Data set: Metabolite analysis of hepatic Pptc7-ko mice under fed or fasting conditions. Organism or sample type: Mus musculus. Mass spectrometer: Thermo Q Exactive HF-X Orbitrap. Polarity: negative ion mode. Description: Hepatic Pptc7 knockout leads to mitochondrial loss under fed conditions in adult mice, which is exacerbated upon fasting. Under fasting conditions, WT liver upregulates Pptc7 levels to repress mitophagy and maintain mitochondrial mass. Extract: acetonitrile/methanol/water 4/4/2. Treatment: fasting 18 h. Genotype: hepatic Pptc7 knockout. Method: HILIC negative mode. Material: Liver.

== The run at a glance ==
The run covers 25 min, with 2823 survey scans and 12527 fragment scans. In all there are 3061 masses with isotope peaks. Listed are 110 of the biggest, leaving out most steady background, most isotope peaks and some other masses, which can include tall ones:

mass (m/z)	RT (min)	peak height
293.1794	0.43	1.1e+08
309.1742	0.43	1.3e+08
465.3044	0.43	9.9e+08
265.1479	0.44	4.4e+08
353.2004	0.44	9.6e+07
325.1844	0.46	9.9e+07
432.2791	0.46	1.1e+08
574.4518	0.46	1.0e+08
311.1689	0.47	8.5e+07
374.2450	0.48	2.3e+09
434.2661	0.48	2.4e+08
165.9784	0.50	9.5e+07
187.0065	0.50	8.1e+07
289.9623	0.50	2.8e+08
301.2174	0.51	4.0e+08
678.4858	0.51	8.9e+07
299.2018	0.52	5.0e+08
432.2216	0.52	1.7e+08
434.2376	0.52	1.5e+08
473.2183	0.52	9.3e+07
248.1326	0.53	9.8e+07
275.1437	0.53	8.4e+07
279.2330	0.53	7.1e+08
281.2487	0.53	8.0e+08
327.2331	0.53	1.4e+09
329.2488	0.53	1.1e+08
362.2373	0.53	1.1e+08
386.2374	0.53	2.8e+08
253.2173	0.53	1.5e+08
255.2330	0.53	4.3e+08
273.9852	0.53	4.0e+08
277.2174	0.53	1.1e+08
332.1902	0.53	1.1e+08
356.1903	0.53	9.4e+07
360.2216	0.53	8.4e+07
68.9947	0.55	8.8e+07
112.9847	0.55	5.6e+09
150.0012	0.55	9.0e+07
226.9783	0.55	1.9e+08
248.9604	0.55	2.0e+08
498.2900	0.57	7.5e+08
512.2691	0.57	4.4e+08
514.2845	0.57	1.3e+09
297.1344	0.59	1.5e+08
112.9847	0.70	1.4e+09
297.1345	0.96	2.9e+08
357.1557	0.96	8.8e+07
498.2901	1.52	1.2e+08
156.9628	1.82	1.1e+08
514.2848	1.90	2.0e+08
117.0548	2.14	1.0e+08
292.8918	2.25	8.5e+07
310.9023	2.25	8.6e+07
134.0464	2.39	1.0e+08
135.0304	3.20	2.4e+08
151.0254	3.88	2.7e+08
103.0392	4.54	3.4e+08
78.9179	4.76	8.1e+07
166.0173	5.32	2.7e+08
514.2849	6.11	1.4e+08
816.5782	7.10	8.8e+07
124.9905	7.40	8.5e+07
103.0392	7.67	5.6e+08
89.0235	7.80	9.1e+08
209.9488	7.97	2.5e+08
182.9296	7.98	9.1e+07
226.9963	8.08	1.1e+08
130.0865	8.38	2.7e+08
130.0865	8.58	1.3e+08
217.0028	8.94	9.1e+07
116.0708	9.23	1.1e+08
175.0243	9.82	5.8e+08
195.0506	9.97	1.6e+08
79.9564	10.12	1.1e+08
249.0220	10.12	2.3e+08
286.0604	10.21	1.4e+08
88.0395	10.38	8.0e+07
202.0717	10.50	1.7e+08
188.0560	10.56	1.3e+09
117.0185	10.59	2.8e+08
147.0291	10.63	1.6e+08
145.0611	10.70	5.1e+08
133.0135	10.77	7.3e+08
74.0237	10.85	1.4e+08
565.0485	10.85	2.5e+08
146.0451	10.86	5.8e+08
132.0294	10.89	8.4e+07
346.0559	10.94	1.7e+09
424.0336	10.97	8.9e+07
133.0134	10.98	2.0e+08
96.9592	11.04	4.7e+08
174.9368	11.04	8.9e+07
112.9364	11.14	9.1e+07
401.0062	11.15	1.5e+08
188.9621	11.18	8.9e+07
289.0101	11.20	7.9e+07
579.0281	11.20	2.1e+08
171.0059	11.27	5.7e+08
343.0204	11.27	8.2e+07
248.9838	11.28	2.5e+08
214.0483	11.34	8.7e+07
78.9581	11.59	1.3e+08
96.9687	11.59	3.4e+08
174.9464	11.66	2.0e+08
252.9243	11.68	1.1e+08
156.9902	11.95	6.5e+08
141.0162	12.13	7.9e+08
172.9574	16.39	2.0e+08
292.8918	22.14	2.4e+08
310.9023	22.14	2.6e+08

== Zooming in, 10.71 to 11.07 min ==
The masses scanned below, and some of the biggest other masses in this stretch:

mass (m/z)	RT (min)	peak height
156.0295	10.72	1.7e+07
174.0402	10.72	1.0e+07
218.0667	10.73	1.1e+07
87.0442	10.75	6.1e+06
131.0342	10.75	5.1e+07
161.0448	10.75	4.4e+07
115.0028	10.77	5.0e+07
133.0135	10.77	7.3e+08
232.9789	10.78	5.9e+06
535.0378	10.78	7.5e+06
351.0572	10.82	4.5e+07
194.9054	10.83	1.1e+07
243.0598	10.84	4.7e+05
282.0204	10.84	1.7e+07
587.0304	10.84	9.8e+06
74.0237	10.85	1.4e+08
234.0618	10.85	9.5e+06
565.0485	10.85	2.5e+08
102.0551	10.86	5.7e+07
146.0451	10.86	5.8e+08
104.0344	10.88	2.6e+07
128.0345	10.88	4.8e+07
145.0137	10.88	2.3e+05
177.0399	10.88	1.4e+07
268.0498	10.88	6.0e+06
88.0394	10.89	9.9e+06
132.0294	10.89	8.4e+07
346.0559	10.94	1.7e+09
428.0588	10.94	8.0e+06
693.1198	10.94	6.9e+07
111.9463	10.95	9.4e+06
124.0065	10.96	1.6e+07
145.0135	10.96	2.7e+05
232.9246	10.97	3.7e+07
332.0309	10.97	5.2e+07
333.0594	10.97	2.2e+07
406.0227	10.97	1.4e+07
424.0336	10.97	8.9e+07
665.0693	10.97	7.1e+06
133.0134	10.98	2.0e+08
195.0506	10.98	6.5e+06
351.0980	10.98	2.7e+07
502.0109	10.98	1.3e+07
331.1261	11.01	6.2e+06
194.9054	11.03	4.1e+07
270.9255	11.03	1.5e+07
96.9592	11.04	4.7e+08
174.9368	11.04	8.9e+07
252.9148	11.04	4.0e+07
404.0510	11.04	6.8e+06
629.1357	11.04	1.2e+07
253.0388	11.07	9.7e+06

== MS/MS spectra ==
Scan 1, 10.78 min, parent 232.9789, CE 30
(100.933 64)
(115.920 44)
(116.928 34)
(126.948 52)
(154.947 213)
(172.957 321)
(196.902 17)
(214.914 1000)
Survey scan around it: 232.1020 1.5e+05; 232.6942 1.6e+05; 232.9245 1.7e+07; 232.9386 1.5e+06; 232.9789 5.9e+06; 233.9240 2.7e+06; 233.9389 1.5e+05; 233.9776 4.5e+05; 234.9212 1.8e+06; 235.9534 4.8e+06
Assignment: Reads as inorganic or metal-containing ion. The spectrum may be mixed.

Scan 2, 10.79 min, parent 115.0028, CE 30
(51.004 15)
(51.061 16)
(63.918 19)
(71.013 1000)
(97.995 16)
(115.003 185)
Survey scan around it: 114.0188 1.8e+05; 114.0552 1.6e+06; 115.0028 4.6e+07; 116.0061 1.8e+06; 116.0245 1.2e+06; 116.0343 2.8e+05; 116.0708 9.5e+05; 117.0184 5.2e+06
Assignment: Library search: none. Formula: undetermined. Precursor loses CO2 to 71.013.

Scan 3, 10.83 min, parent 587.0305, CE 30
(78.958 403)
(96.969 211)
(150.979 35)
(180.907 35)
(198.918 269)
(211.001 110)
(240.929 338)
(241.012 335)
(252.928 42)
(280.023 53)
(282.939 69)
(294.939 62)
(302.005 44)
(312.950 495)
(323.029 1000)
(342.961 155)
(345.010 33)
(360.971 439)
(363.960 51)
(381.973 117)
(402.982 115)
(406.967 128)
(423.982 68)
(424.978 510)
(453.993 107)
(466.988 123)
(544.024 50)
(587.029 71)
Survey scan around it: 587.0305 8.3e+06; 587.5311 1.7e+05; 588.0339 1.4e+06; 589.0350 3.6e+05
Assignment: Likely Uridine diphosphate glucose, O=c1nc(O)ccn1C1OC(COP(=O)(O)OP(=O)(O)OC2OC(CO)C(O)C(O)C2O)C(O)C1O or a close isomer (C15H24N2O17P2, [M+Na-2H]-). Another ion of the same compound would help confirm this.

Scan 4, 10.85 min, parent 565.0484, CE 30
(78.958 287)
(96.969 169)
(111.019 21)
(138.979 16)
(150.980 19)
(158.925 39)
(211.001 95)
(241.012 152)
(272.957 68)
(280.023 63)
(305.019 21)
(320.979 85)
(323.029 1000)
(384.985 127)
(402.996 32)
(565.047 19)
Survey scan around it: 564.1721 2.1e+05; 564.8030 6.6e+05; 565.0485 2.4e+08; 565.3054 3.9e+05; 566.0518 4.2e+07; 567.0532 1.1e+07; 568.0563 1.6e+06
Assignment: Appears at about the same time as scan 3, and together they fit one molecule, C15H24N2O17P2, as [M+Na-2H]- there and [M-H]- here. C15H24N2O17P2, seen as [M-H]-. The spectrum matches Uridine diphosphate glucose, O=c1ccn(C2OC(COP(=O)(O)OP(=O)(O)OC3OC(CO)C(O)C(O)C3O)C(O)C2O)c(=O)[nH]1 (MSI level 2). A positional isomer or stereoisomer could give the same spectrum.

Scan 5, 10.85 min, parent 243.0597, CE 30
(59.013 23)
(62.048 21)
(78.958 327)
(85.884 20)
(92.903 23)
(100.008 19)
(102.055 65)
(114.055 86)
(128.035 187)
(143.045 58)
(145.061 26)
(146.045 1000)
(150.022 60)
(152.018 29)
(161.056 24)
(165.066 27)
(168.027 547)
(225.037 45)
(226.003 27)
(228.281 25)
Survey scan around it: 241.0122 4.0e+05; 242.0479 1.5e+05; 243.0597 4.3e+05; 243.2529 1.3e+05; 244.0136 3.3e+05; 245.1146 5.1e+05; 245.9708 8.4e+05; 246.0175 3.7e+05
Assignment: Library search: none. Formula: undetermined. Precursor loses C2H5NO2 to 168.027.

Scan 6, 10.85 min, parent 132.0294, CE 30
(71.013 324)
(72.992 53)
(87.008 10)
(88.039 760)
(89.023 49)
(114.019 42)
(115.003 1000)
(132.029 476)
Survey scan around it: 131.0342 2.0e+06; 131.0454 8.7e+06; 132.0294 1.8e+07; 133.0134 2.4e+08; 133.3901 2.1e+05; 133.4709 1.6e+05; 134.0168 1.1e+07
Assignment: Tentatively Aspartic acid, NC(CC(=O)O)C(=O)O or a related isomer (C4H7NO4, [M-H]-).
Ranked candidates for C4H7NO4 [M-H]-: Aspartic acid, NC(CC(=O)O)C(=O)O, p=0.48 | 4-amino-2-hydroxy-4-oxobutanoic acid, NC(=O)CC(O)C(=O)O, p=0.09 | other, p=0.43

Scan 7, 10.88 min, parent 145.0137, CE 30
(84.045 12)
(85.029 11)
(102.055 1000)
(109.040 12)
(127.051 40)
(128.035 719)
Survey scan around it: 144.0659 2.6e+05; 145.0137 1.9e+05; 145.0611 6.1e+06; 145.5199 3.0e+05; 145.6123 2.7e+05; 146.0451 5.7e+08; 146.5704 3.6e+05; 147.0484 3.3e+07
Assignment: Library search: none. Formula: undetermined. The spectrum may be mixed.

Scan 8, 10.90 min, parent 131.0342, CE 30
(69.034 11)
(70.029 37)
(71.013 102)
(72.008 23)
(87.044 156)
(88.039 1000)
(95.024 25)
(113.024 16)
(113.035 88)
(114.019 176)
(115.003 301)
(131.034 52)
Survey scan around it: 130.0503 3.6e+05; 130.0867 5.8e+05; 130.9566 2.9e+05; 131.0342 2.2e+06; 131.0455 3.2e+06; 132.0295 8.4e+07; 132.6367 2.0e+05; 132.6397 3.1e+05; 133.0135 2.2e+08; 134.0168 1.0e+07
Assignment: Ion formula C5H7O4-; adduct and structure open. Much of the strong signal is not assigned to this ion. The spectrum may be mixed.

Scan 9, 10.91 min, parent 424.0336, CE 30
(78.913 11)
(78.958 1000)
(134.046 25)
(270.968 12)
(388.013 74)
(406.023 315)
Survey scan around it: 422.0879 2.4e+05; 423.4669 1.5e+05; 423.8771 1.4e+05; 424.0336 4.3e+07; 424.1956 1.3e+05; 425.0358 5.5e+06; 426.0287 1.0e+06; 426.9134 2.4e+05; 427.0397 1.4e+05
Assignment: Likely formula C11H16N5O9PS ([M-H]-, ion C11H15N5O9PS-).
Ranked candidates for C11H16N5O9PS [M-H]-: Nc1ncnc2c1ncn2C1OC(COP(=O)(O)CS(=O)(=O)O)C(O)C1O, p=0.21 | Nc1ncnc2c1ncn2C1OC(COS(=O)(=O)CP(=O)(O)O)C(O)C1O (in silico), p=0.03 | other, p=0.76

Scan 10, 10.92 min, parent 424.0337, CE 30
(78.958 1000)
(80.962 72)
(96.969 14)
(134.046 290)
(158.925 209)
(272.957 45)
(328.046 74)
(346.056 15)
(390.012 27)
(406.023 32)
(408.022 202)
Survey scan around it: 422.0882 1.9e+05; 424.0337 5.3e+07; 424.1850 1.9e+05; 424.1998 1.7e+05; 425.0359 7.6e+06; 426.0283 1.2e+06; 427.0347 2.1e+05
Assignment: Ion formula probably C11H15N5O9PS-. This scan alone may not settle the call.
Ranked candidates for C11H16N5O9PS [M-H]-: Nc1ncnc2c1ncn2C1OC(COP(=O)(O)CS(=O)(=O)O)C(O)C1O, p=0.13 | other, p=0.87

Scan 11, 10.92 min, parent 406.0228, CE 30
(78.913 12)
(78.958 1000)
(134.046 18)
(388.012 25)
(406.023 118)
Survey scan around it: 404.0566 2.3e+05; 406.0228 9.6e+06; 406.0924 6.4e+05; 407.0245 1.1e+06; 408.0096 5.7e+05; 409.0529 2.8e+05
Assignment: Elutes with scan 9, and together they fit one molecule, C11H16N5O9PS, as [M-H]- there and [M-H-H2O]- here. The ion is then C11H13N5O8PS-.

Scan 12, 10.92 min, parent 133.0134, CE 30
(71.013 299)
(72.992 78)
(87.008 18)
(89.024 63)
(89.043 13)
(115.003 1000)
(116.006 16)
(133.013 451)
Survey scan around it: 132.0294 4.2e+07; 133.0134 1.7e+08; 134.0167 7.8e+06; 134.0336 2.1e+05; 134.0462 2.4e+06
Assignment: Likely Malic acid, O=C(O)CC(O)C(=O)O or a close isomer (C4H6O5, [M-H]-).
Ranked candidates for C4H6O5 [M-H]-: Malic acid, O=C(O)CC(O)C(=O)O, p=0.36 | 2,3-dihydroxy-4-oxobutanoic acid, O=CC(O)C(O)C(=O)O, p=0.09 | 2,4,4-trihydroxybut-3-enoic acid, O=C(O)C(O)C=C(O)O, p=0.08 | 3,4,4-trihydroxybut-2-enoic acid, O=C(O)C=C(O)C(O)O, p=0.04 | other, p=0.43

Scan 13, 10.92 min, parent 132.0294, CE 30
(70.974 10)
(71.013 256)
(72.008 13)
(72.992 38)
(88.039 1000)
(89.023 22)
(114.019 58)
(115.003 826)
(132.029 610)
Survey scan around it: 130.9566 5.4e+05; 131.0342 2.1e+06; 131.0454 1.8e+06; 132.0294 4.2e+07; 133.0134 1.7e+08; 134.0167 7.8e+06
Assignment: Tentatively Aspartic acid, NC(CC(=O)O)C(=O)O or a related isomer (C4H7NO4, [M-H]-).
Ranked candidates for C4H7NO4 [M-H]-: Aspartic acid, NC(CC(=O)O)C(=O)O, p=0.48 | 4-amino-2-hydroxy-4-oxobutanoic acid, NC(=O)CC(O)C(=O)O, p=0.09 | other, p=0.43

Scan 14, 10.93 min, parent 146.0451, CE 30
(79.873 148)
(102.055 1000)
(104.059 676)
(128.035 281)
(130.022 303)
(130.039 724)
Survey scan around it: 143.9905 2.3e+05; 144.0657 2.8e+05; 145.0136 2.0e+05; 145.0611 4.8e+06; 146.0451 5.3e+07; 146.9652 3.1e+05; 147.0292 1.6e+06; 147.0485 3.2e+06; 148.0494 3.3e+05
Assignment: Likely glutamic acid, NC(CCC(=O)O)C(=O)O (C5H9NO4, [M-H]-). Much of the strong signal is not assigned to this ion.

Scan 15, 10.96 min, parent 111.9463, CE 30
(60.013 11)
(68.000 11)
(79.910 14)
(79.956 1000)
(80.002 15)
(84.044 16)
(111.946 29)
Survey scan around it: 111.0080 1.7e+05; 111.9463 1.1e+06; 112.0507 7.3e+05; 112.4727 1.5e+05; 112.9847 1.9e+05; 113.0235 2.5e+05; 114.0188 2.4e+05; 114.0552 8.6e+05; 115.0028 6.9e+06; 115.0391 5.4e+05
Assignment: Reads as inorganic or metal-containing ion.

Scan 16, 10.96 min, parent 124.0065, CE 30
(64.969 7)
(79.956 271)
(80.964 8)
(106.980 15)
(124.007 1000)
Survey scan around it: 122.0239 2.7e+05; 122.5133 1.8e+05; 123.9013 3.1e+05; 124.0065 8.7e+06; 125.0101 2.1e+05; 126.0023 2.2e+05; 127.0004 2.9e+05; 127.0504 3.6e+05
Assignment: Reads as inorganic or metal-containing ion.

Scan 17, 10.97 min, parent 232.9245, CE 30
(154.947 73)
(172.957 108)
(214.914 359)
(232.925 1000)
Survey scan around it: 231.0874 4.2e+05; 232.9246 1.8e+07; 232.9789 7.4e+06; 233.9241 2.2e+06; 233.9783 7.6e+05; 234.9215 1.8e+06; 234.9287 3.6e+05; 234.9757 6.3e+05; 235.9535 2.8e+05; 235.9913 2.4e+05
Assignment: Reads as inorganic or metal-containing ion.

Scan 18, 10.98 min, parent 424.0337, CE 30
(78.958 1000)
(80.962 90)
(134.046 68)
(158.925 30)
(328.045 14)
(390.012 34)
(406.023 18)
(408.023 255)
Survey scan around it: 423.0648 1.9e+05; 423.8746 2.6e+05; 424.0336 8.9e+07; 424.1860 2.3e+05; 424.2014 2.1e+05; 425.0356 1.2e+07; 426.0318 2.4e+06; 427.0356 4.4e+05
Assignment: Ion formula probably C11H15N5O9PS-. This scan alone may not settle the call.
Ranked candidates for C11H16N5O9PS [M-H]-: Nc1ncnc2c1ncn2C1OC(COP(=O)(O)CS(=O)(=O)O)C(O)C1O, p=0.13 | other, p=0.87

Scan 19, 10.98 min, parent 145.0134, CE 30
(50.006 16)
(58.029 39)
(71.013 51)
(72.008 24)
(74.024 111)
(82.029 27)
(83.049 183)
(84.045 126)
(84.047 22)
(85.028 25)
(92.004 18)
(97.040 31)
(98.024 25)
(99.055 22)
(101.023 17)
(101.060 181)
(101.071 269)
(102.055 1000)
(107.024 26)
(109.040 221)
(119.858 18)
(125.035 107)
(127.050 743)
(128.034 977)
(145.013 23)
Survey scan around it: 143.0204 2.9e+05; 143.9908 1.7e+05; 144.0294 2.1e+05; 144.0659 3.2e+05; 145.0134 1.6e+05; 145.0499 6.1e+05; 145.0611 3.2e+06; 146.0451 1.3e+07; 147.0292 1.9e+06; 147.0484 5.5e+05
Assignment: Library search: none. Formula: undetermined. The spectrum may be mixed.

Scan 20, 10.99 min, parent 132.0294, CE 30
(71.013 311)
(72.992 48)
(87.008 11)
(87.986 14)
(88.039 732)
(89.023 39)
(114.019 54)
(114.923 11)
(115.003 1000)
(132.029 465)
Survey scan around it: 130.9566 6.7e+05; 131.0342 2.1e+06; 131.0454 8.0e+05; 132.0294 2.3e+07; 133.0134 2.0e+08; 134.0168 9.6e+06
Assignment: Tentatively Aspartic acid, NC(CC(=O)O)C(=O)O or a related isomer (C4H7NO4, [M-H]-).
Ranked candidates for C4H7NO4 [M-H]-: Aspartic acid, NC(CC(=O)O)C(=O)O, p=0.48 | 4-amino-2-hydroxy-4-oxobutanoic acid, NC(=O)CC(O)C(=O)O, p=0.09 | other, p=0.43

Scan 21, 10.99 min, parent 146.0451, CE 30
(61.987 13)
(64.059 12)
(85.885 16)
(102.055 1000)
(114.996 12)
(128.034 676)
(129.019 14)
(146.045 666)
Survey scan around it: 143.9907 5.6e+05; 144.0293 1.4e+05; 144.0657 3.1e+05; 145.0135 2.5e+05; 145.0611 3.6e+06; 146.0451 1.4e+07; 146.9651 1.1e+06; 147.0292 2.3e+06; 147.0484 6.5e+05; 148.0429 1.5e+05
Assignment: Likely glutamic acid, NC(CCC(=O)O)C(=O)O (C5H9NO4, [M-H]-).
Ranked candidates for C5H9NO4 [M-H]-: glutamic acid, NC(CCC(=O)O)C(=O)O, p=0.90 | other, p=0.10

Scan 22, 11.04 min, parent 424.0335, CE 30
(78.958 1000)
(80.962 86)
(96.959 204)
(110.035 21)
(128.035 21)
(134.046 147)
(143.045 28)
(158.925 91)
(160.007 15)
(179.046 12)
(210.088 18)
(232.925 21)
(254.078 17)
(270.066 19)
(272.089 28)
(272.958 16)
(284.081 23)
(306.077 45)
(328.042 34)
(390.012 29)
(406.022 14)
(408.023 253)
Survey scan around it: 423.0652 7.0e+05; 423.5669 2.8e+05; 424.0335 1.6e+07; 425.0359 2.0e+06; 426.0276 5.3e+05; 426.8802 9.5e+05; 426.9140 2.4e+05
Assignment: Ion formula probably C11H15N5O9PS-.

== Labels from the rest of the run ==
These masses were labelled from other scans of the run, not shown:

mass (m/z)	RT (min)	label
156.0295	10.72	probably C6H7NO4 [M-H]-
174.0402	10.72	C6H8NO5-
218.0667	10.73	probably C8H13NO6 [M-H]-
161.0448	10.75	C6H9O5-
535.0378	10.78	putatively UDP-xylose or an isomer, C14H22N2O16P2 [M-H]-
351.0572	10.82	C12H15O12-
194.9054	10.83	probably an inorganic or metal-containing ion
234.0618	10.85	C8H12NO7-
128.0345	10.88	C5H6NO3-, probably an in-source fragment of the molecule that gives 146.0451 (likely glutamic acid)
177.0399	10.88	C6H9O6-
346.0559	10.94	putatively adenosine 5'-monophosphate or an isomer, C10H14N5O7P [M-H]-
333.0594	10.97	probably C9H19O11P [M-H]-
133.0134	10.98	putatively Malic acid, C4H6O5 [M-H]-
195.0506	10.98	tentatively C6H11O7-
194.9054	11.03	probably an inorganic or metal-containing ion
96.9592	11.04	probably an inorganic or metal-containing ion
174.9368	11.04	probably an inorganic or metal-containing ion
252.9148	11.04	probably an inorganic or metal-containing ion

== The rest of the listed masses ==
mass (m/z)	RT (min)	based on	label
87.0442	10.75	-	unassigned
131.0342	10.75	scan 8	probably C5H7O4- (the spectrum may be mixed)
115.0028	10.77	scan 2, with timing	probably [M-H-H2O]- of the molecule that gives 133.0135 (likely Malic acid or an isomer)
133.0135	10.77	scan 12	likely Malic acid or an isomer, C4H6O5 [M-H]-
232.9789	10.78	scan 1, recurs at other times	probably an inorganic or metal-containing ion (perhaps background, or a peak's tail)
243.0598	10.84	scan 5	unassigned
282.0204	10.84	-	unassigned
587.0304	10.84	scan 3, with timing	probably [M+Na-2H]- of the molecule that gives 565.0485 (putatively Uridine diphosphate glucose or an isomer)
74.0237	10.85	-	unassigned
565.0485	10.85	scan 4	putatively Uridine diphosphate glucose or an isomer, C15H24N2O17P2 [M-H]-
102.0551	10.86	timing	probably an in-source fragment of the molecule that gives 146.0451 (likely glutamic acid)
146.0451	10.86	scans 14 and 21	likely glutamic acid, C5H9NO4 [M-H]- (the spectrum may be mixed)
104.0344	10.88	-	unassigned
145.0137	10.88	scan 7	unassigned
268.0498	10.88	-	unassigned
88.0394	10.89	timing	probably an in-source fragment of the molecule that gives 132.0294 (tentatively Aspartic acid or an isomer)
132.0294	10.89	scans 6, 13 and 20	tentatively Aspartic acid or an isomer, C4H7NO4 [M-H]-
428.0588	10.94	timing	probably [M-H+CH3COONa]- of the molecule that gives 346.0559 (putatively adenosine 5'-monophosphate or an isomer)
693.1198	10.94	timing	probably [2M-H]- of the molecule that gives 346.0559 (putatively adenosine 5'-monophosphate or an isomer)
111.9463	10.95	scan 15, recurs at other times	probably an inorganic or metal-containing ion (perhaps background, or a peak's tail)
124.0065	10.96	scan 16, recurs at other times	probably an inorganic or metal-containing ion (perhaps background, or a peak's tail)
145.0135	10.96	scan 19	unassigned
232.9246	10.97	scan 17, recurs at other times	probably an inorganic or metal-containing ion (perhaps background, or a peak's tail)
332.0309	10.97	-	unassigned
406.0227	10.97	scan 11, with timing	probably [M-H-H2O]- of the molecule that gives 424.0336 (C11H16N5O9PS)
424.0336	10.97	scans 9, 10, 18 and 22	probably C11H16N5O9PS [M-H]-
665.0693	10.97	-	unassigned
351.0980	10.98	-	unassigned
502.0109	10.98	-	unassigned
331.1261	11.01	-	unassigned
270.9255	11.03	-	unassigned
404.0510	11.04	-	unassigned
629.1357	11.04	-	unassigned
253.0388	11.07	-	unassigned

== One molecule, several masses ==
- At 10.77 min, 2 masses probably come from one molecule, likely Malic acid or an isomer (C4H6O5): 133.0135 [M-H]- and 115.0028 [M-H-H2O]-.
- At 10.85 min, 2 masses probably come from one molecule, putatively Uridine diphosphate glucose or an isomer (C15H24N2O17P2): 565.0485 [M-H]- and 587.0304 [M+Na-2H]-.
- At 10.86 min, 3 masses probably come from one molecule, likely glutamic acid (C5H9NO4): 146.0451 [M-H]-, 102.0551 fragment and 128.0345 fragment.
- At 10.89 min, 2 masses probably come from one molecule, tentatively Aspartic acid or an isomer (C4H7NO4): 132.0294 [M-H]- and 88.0394 fragment.
- At 10.94 min, 3 masses probably come from one molecule, putatively adenosine 5'-monophosphate or an isomer (C10H14N5O7P): 346.0559 [M-H]-, 428.0588 [M-H+CH3COONa]- and 693.1198 [2M-H]-.
- At 10.97 min, 2 masses probably come from one molecule, C11H16N5O9PS: 424.0336 [M-H]- and 406.0227 [M-H-H2O]-.